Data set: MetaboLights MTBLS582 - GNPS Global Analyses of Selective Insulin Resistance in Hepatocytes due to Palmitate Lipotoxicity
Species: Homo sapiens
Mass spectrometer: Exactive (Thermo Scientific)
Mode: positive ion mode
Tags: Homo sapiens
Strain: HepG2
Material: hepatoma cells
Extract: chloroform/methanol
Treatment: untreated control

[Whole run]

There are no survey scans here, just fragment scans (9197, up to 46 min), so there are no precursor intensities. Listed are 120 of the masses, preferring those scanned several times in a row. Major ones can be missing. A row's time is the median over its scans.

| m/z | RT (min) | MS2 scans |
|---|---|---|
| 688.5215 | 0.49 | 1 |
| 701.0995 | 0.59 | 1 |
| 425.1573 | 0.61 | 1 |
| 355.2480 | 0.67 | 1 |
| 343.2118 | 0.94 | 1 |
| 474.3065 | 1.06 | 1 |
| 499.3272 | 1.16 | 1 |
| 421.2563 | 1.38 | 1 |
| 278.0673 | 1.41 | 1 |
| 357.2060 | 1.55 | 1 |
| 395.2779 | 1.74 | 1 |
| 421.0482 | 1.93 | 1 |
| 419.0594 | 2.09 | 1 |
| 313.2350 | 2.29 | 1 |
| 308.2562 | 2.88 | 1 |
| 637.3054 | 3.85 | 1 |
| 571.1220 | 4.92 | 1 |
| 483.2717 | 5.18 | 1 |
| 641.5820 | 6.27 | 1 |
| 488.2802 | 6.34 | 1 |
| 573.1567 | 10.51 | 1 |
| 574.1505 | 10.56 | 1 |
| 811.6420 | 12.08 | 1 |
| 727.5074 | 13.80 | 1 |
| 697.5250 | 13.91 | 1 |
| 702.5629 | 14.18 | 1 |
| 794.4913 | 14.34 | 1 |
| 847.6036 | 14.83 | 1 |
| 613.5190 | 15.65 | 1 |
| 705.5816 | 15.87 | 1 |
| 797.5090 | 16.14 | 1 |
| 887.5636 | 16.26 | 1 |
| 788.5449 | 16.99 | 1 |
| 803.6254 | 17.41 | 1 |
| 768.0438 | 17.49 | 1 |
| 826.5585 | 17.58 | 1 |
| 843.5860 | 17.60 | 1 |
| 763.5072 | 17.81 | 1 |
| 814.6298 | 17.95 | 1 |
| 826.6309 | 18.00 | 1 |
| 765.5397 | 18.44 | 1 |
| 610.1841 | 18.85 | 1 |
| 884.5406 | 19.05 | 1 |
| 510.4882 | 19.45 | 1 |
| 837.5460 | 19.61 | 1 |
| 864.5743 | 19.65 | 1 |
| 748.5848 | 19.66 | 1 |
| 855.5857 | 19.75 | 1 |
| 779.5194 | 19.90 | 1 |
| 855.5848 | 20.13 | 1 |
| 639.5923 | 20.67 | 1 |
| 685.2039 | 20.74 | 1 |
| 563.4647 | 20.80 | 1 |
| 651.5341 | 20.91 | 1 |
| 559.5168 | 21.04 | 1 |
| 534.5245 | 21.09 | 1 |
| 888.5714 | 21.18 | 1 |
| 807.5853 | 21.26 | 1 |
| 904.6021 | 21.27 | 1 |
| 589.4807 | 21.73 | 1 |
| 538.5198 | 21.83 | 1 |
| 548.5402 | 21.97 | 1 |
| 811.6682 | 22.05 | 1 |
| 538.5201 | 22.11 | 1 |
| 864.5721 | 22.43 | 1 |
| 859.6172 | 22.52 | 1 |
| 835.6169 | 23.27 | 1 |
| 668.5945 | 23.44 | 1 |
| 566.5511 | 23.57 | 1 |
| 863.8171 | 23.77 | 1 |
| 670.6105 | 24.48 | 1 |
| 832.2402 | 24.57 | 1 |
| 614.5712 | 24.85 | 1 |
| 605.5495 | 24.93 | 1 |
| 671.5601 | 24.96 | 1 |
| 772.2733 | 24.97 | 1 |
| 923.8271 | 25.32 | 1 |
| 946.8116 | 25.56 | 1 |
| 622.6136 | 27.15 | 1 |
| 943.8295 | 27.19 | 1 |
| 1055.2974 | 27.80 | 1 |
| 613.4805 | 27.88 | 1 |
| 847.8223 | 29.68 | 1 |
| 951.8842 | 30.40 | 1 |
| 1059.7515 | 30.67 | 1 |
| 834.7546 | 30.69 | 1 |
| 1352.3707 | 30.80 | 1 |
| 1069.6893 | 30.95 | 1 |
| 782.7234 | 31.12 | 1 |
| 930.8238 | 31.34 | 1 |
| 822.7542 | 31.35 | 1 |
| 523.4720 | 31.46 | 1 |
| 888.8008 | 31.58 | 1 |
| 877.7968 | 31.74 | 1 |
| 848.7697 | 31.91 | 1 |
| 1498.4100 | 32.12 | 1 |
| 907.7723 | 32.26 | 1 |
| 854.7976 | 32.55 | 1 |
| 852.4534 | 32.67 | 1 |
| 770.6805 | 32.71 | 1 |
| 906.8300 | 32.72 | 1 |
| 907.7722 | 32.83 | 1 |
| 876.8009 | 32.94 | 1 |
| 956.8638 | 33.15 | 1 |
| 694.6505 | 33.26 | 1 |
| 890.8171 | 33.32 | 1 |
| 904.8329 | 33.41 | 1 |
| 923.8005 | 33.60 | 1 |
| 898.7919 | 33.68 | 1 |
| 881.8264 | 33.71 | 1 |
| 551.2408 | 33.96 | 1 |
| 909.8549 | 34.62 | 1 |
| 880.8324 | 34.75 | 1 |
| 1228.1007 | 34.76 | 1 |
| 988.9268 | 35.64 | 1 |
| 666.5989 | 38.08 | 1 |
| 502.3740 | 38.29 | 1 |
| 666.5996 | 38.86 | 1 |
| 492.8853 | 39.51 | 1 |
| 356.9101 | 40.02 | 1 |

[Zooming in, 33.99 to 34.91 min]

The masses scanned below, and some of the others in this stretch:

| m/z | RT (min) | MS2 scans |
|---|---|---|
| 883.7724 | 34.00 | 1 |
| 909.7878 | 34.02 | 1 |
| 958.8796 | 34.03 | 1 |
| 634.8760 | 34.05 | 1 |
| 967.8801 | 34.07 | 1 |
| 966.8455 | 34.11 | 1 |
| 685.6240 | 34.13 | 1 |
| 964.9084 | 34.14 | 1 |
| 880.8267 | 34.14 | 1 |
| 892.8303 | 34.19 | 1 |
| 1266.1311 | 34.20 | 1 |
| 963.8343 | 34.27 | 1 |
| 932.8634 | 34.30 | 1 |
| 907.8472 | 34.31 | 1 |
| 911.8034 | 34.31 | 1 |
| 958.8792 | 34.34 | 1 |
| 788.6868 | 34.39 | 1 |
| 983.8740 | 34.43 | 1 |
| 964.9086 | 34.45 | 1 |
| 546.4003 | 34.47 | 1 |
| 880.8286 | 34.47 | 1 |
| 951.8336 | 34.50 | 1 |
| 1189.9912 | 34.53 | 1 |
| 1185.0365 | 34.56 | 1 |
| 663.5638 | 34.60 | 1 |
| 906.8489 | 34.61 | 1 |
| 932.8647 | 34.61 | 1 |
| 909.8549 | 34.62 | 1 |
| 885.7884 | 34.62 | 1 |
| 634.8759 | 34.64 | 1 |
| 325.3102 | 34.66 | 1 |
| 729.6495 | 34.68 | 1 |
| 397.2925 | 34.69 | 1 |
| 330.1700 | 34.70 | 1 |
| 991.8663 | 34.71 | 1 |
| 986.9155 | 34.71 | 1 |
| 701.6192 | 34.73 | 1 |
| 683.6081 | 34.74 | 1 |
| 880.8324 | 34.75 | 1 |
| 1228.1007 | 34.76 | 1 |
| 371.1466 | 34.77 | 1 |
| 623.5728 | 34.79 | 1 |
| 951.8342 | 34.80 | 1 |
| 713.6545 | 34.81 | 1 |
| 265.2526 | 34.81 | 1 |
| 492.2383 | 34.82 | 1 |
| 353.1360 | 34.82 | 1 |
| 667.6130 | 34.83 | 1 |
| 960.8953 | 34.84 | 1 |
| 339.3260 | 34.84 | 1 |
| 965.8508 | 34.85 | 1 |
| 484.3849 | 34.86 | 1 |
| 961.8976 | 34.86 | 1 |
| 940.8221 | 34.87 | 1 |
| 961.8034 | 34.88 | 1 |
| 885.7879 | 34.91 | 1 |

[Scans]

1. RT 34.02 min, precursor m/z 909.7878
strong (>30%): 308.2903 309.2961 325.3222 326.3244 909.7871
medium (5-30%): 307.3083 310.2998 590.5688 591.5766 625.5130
Ion formula probably C57H106NaO6+. Another ion of the same compound would help confirm this. Some main peaks are unassigned, so the spectrum may be mixed.

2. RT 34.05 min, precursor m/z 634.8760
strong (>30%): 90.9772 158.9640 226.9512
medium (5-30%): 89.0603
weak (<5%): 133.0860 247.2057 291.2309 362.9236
Likely salt cluster ion. Estimated probability 0.80.

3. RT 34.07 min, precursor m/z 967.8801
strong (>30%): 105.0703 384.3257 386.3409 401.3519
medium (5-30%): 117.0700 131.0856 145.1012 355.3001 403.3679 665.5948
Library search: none. No formula scored well. By mass alone: 131.0856 C10H11+, 117.0700 C9H9+, 105.0703 C8H9+.

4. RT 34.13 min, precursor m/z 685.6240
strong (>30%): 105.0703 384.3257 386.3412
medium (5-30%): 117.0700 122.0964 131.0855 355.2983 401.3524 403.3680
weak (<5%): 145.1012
Ion formula probably C44H81N2O3+.

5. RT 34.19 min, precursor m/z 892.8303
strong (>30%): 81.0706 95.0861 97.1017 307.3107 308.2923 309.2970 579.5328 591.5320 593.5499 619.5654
[M+NH4]+ of TG 53:1, C56H106O6 (rule-based lipid annotation).
Annotated peaks:
- 81.0706 = C6H9+
- 95.0861 = C7H11+
- 97.1017 = C7H13+

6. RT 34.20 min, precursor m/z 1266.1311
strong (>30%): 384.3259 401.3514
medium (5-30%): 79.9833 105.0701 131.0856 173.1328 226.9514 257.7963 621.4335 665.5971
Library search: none. No formula scored well. By mass alone: 173.1328 C13H17+, 131.0856 C10H11+, 105.0701 C8H9+.

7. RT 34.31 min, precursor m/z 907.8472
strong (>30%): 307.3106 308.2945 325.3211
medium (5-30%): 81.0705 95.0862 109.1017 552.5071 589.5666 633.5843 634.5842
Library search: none. No formula scored well. By mass alone: 109.1017 C8H13+, 95.0862 C7H11+, 81.0705 C6H9+.

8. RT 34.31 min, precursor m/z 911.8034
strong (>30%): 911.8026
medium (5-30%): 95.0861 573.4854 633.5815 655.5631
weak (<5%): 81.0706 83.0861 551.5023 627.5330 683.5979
Composition C57H108NaO6+; not identified further. Estimated probability 0.93. Class: Glycerolipids. Another ion of the same compound would help confirm this.
Annotated peaks:
- 81.0706 = C6H9+
- 83.0861 = C6H11+
- 95.0861 = C7H11+
- 551.5023 = C33H68NaO4+
- 627.5330 = C39H72NaO4+
- 633.5815 = C39H78NaO4+
- 683.5979 = C43H80NaO4+
- 911.8026 = precursor

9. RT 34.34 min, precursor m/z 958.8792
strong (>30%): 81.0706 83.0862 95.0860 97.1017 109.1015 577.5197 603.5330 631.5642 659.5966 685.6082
Composition C61H116NO6+; not identified further. Estimated probability 1.00. Class: Glycerolipids.
Annotated peaks:
- 81.0706 = C6H9+
- 83.0862 = C6H11+
- 95.0860 = C7H11+
- 97.1017 = C7H13+
- 109.1015 = C8H13+
- 577.5197 = C37H69O4+

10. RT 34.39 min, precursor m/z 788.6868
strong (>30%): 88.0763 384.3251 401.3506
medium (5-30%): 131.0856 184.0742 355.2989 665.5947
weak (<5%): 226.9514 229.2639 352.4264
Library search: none. No formula scored well. By mass alone: 131.0856 C10H11+, 88.0763 C4H10NO+.

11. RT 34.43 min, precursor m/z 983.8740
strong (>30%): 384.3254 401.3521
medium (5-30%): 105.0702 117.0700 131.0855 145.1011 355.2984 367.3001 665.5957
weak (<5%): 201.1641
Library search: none. No formula scored well. By mass alone: 131.0855 C10H11+, 117.0700 C9H9+, 105.0702 C8H9+.

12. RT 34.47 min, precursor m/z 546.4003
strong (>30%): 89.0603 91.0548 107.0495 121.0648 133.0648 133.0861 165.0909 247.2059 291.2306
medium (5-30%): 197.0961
C29H56NO8+; most likely C29H52O8 as [M+NH4]+. No structure assigned. Estimated probability 0.99. Class: Phenol ethers.
Annotated peaks:
- 91.0548 = C7H7+
- 107.0495 = C7H7O+
- 121.0648 = C8H9O+
- 133.0648 = C9H9O+
- 165.0909 = C10H13O2+
- 197.0961 = C14H13O+
- 247.2059 = C17H27O+
Chance of each structure for C29H52O8 [M+NH4]+:
- 0.45 CCCCCCCCCc1ccc(OCCOCCOCCOCCOCCOCCOCCO)cc1
- 0.21 CCCCCCCCCc1ccccc1OCCOCCOCCOCCOCCOCCOCCO
- 0.34 not listed

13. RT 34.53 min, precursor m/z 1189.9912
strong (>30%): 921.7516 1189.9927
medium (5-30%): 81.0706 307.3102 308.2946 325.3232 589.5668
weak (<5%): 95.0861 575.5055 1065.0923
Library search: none. No formula scored well. By mass alone: 95.0861 C7H11+, 81.0706 C6H9+.

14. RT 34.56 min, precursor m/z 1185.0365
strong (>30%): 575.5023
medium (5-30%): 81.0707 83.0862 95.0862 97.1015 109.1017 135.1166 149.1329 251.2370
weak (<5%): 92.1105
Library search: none. No formula scored well. By mass alone: 149.1329 C11H17+, 109.1017 C8H13+, 97.1015 C7H13+, 95.0862 C7H11+, 83.0862 C6H11+, 81.0707 C6H9+.

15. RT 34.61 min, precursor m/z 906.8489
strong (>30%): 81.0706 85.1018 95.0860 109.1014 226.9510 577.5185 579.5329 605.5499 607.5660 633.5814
Level 3: TG 54:1 | C57H108O6 | [M+NH4]+. Sum composition; the individual chains are not resolved.
Annotated peaks:
- 81.0706 = C6H9+
- 85.1018 = C6H13+
- 95.0860 = C7H11+
- 109.1014 = C8H13+

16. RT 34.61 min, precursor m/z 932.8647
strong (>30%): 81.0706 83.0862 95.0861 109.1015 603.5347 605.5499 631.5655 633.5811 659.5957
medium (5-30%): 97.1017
[M+NH4]+ of TG 56:2, C59H110O6 (rule-based lipid annotation).
Annotated peaks:
- 81.0706 = C6H9+
- 83.0862 = C6H11+
- 95.0861 = C7H11+
- 97.1017 = C7H13+
- 109.1015 = C8H13+

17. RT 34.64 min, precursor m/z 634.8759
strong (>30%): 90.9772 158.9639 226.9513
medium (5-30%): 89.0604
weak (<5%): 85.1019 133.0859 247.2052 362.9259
Likely salt cluster ion. Estimated probability 0.80.

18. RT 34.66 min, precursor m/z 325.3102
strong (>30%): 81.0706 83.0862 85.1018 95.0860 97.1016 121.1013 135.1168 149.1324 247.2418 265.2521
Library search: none. No formula scored well. By mass alone: 121.1013 C9H13+, 97.1016 C7H13+, 95.0860 C7H11+, 85.1018 C6H13+, 83.0862 C6H11+, 81.0706 C6H9+.

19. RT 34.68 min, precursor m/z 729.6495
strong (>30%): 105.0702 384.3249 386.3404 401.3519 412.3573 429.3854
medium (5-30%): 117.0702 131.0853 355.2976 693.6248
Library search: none. Formula candidates: C46H85N2O4+ 0.45. By mass alone: 117.0702 C9H9+, 105.0702 C8H9+.

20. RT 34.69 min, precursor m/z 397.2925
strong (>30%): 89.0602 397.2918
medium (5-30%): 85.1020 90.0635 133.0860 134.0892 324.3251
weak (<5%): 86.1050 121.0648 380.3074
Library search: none. No formula scored well. By mass alone: 133.0860 C6H13O3+, 121.0648 C8H9O+, 89.0602 C4H9O2+, 85.1020 C6H13+.

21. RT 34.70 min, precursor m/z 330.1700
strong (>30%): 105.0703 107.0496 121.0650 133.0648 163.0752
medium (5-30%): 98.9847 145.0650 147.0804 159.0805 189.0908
[M+NH4]+ of C19H20O4; a weak lead is c1cc(OCC2CO2)ccc1Cc1ccc(OCC2CO2)cc1 or something close to it. Estimated probability 0.57. Class: Benzene and substituted derivatives.
Annotated peaks:
- 105.0703 = C8H9+
- 107.0496 = C7H7O+
- 121.0650 = C8H9O+
- 133.0648 = C9H9O+ (C10H15NO3 lost)
- 145.0650 = C10H9O+ (C9H15NO3 lost)
- 147.0804 = C10H11O+ (C9H13NO3 lost)
- 159.0805 = C11H11O+ (C8H13NO3 lost)
- 163.0752 = C10H11O2+ (C9H13NO2 lost)
- 189.0908 = C12H13O2+ (C7H11NO2 lost)
Chance of each structure for C19H20O4 [M+NH4]+:
- 0.18 c1cc(OCC2CO2)ccc1Cc1ccc(OCC2CO2)cc1
- 0.12 c1ccc(OCC2CO2)c(Cc2ccccc2OCC2CO2)c1
- 0.07 c1ccc(OCC2CO2)c(Cc2ccc(OCC3CO3)cc2)c1
- 0.63 not listed

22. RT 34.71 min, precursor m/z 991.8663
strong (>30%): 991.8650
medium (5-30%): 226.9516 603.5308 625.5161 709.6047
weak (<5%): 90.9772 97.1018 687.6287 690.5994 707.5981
Composition C63H116NaO6+; not identified further. Another ion of the same compound would help confirm this.

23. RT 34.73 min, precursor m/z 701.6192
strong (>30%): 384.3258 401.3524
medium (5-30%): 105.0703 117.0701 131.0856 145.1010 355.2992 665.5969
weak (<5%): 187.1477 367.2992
Ion formula probably C44H81N2O4+. Estimated probability 0.67. Class: Fatty Acyls.
Annotated peaks:
- 105.0703 = C8H9+
- 117.0701 = C9H9+
- 131.0856 = C10H11+
- 145.1010 = C11H13+
Chance of each structure for C44H80N2O4 [M+H]+:
- 0.42 CCCCCCC(O)CCCCCCCCCCC(=O)NCc1cccc(CNC(=O)CCCCCCCCCCC(O)CCCCCC)c1
- 0.58 not listed

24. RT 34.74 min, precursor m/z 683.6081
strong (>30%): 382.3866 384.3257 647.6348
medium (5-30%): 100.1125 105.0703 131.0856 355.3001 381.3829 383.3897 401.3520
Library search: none. No formula scored well. Neutral losses: HCl to 647.6348. By mass alone: 131.0856 C10H11+, 105.0703 C8H9+, 100.1125 C6H14N+.

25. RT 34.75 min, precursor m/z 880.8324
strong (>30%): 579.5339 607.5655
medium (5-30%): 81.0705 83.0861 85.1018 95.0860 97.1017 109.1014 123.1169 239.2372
Lipid: TG 52:0 (C55H106O6, [M+NH4]+).
Annotated peaks:
- 81.0705 = C6H9+
- 83.0861 = C6H11+
- 85.1018 = C6H13+
- 95.0860 = C7H11+
- 97.1017 = C7H13+
- 109.1014 = C8H13+
- 123.1169 = C9H15+
- 239.2372 = C16H31O+

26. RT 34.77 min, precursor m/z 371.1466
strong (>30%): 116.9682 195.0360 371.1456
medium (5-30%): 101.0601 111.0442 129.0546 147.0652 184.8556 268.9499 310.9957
Likely metal adduct ion. Estimated probability 0.57.

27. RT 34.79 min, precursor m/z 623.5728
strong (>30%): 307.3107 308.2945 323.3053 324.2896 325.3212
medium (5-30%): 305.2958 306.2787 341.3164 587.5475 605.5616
C38H75N2O4+; most likely C38H74N2O4 as [M+H]+. No structure assigned.

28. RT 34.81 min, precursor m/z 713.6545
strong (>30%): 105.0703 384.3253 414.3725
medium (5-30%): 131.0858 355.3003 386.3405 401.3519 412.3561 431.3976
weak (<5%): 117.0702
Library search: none. No formula scored well. By mass alone: 131.0858 C10H11+, 105.0703 C8H9+.

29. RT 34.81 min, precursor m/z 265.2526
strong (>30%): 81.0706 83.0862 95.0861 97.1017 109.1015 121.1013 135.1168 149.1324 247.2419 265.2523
Composition C18H33O+; not identified further. Estimated probability 1.00. Class: Fatty Acyls.
Annotated peaks:
- 81.0706 = C6H9+ (C12H24O lost)
- 83.0862 = C6H11+ (C12H22O lost)
- 95.0861 = C7H11+ (C11H22O lost)
- 97.1017 = C7H13+ (C11H20O lost)
- 109.1015 = C8H13+ (C10H20O lost)
- 121.1013 = C9H13+ (C9H20O lost)
- 135.1168 = C10H15+ (C8H18O lost)
- 149.1324 = C11H17+ (C7H16O lost)
- 265.2523 = precursor

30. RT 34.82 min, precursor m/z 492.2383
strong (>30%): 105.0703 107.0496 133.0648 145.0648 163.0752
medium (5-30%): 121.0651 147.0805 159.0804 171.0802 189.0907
C29H34NO6+; most likely C29H30O6 as [M+NH4]+. No structure assigned. Estimated probability 0.98. Class: Benzene and substituted derivatives.
Annotated peaks:
- 105.0703 = C8H9+
- 107.0496 = C7H7O+
- 121.0651 = C8H9O+
- 133.0648 = C9H9O+
- 145.0648 = C10H9O+
- 147.0805 = C10H11O+
- 159.0804 = C11H11O+
- 163.0752 = C10H11O2+
- 171.0802 = C12H11O+
- 189.0907 = C12H13O2+
Chance of each structure for C29H30O6 [M+NH4]+:
- 0.09 c1ccc(OCC2CO2)c(Cc2cccc(Cc3ccccc3OCC3CO3)c2OCC2CO2)c1
- 0.06 CC(c1ccc(OCC2CO2)cc1)(c1ccc(OCC2CO2)cc1)c1ccc(OCC2CO2)cc1
- 0.04 c1cc(OCC2CO2)ccc1Cc1ccc(Cc2ccc(OCC3CO3)cc2)c(OCC2CO2)c1
- 0.81 not listed

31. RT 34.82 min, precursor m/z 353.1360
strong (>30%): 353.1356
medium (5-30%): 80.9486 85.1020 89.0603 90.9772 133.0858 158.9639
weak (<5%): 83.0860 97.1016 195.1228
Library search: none. No formula scored well. By mass alone: 97.1016 C7H13+, 89.0603 C4H9O2+, 85.1020 C6H13+, 83.0860 C6H11+.

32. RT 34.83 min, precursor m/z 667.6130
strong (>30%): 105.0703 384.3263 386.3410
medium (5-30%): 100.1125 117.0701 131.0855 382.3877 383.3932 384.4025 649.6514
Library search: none. No formula scored well. By mass alone: 131.0855 C10H11+, 117.0701 C9H9+, 105.0703 C8H9+, 100.1125 C6H14N+.

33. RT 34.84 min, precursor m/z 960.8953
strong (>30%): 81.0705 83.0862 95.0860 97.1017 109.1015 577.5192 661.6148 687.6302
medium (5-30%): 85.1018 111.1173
Lipid: TG 58:2 (C61H114O6, [M+NH4]+). Sum composition; the individual chains are not resolved.
Annotated peaks:
- 81.0705 = C6H9+
- 83.0862 = C6H11+
- 85.1018 = C6H13+
- 95.0860 = C7H11+
- 97.1017 = C7H13+
- 109.1015 = C8H13+
- 111.1173 = C8H15+
- 661.6148 = C43H81O4+
- 687.6302 = C45H83O4+

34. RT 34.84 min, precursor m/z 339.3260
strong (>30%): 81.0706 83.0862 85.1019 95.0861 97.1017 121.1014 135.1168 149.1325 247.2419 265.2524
Composition C22H43O2+; not identified further. Estimated probability 1.00. Class: Fatty Acyls.
Annotated peaks:
- 81.0706 = C6H9+
- 83.0862 = C6H11+
- 85.1019 = C6H13+
- 95.0861 = C7H11+
- 97.1017 = C7H13+
- 121.1014 = C9H13+
- 135.1168 = C10H15+
- 149.1325 = C11H17+

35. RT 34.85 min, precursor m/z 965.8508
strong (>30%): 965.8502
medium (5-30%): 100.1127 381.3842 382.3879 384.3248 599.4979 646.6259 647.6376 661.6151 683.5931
Elutes with scan 33, and the two masses fit one molecule, C61H114O6, as [M+NH4]+ there and [M+Na]+ here. The ion is then C61H114NaO6+.

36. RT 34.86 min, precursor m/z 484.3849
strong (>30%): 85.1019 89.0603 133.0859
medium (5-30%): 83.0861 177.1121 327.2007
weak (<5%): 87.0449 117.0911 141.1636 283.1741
[M+NH4]+ of C24H50O8; a weak lead is CCCCCCCCCCOCCOCCOCCOCCOCCOCCOCCO or something close to it. Estimated probability 0.54. Class: Organooxygen compounds.
Annotated peaks:
- 83.0861 = C6H11+
- 85.1019 = C6H13+
- 89.0603 = C4H9O2+
- 133.0859 = C6H13O3+
- 141.1636 = C10H21+
- 177.1121 = C8H17O4+

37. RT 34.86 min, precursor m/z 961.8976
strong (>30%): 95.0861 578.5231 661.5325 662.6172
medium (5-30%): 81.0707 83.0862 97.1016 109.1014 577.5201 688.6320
Composition C61H118NO6+; not identified further. What was isolated is the M+1 isotope of that ion.

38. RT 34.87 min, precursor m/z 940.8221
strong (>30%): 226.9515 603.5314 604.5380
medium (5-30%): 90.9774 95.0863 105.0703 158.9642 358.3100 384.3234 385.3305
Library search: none. No formula scored well. By mass alone: 105.0703 C8H9+, 95.0863 C7H11+.

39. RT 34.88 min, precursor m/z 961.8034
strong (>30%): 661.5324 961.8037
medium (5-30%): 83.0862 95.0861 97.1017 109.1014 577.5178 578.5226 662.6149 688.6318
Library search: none. No formula scored well. By mass alone: 109.1014 C8H13+, 97.1017 C7H13+, 95.0861 C7H11+, 83.0862 C6H11+.

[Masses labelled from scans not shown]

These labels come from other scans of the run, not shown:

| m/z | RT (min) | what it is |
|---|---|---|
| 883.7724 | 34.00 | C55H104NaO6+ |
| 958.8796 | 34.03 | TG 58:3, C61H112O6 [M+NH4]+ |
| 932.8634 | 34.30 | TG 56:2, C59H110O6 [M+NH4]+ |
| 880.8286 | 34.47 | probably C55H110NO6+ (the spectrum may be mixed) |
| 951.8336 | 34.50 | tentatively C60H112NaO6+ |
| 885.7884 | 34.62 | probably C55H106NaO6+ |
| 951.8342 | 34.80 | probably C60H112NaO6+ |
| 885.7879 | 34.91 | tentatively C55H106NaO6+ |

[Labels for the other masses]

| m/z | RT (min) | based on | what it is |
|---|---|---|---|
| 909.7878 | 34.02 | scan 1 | tentatively C57H106NaO6+ (the spectrum may be mixed) |
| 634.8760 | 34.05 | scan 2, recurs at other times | probably a salt cluster ion (perhaps background, or a peak's tail) |
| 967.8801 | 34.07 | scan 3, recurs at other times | not assigned (perhaps background, or a peak's tail) |
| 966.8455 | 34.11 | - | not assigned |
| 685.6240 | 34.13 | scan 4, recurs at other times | tentatively C44H81N2O3+ (perhaps background, or a peak's tail) |
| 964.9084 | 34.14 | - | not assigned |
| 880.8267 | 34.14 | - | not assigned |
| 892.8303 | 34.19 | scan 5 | TG 53:1, C56H106O6 [M+NH4]+ |
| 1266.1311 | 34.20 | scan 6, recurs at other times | not assigned (perhaps background, or a peak's tail) |
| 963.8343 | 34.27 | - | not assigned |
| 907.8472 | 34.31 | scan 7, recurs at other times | not assigned (perhaps background, or a peak's tail) |
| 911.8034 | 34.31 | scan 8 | probably C57H108NaO6+ |
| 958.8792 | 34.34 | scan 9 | C61H116NO6+ |
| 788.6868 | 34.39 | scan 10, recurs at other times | not assigned (perhaps background, or a peak's tail) |
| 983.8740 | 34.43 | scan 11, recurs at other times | not assigned (perhaps background, or a peak's tail) |
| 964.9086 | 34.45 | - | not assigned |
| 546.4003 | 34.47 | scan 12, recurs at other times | probably C29H52O8 [M+NH4]+ (perhaps background, or a peak's tail) |
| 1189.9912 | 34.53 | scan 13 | not assigned |
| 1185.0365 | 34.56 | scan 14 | not assigned |
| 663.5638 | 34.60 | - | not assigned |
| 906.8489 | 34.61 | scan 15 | TG 54:1, C57H108O6 [M+NH4]+ |
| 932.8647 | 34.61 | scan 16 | TG 56:2, C59H110O6 [M+NH4]+ |
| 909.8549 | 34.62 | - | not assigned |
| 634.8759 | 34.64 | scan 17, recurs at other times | probably a salt cluster ion (perhaps background, or a peak's tail) |
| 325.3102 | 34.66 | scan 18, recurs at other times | not assigned (perhaps background, or a peak's tail) |
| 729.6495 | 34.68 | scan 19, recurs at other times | not assigned (perhaps background, or a peak's tail) |
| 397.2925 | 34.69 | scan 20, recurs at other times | not assigned (perhaps background, or a peak's tail) |
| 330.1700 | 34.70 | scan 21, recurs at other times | tentatively c1cc(OCC2CO2)ccc1Cc1ccc(OCC2CO2)cc1 or an isomer, C19H20O4 [M+NH4]+, usually a lab contaminant (perhaps background, or a peak's tail) |
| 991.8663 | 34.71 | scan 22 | probably C63H116NaO6+ |
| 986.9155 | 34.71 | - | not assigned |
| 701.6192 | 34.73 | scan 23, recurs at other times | tentatively C44H81N2O4+ (perhaps background, or a peak's tail) |
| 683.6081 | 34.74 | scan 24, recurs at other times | not assigned (perhaps background, or a peak's tail) |
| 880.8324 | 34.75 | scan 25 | TG 52:0, C55H106O6 [M+NH4]+ |
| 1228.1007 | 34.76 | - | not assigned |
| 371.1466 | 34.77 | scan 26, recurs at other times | probably a metal adduct ion (perhaps background, or a peak's tail) |
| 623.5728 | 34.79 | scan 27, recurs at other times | probably C38H74N2O4 [M+H]+ (perhaps background, or a peak's tail) |
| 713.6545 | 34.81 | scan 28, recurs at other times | not assigned (perhaps background, or a peak's tail) |
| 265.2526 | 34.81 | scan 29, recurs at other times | C18H33O+ (perhaps background, or a peak's tail) |
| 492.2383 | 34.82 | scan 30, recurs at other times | probably C29H30O6 [M+NH4]+ (perhaps background, or a peak's tail) |
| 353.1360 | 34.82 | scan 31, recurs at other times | not assigned (perhaps background, or a peak's tail) |
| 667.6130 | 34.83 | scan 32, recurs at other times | not assigned (perhaps background, or a peak's tail) |
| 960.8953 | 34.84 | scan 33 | TG 58:2, C61H114O6 [M+NH4]+ |
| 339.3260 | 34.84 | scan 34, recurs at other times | C22H43O2+ (perhaps background, or a peak's tail) |
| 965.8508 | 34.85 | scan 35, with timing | probably [M+Na]+ of the molecule that gives 960.8953 (TG 58:2) |
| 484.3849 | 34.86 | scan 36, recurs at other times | tentatively CCCCCCCCCCOCCOCCOCCOCCOCCOCCOCCO or an isomer, C24H50O8 [M+NH4]+, usually a lab contaminant (perhaps background, or a peak's tail) |
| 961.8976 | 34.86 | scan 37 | perhaps an isotope peak of C61H118NO6+ |
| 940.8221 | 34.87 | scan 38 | not assigned |
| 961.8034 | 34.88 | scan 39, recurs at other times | not assigned (perhaps background, or a peak's tail) |

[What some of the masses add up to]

- At 34.84 min, 2 masses probably come from one molecule, TG 58:2 (C61H114O6): 960.8953 [M+NH4]+ and 965.8508 [M+Na]+.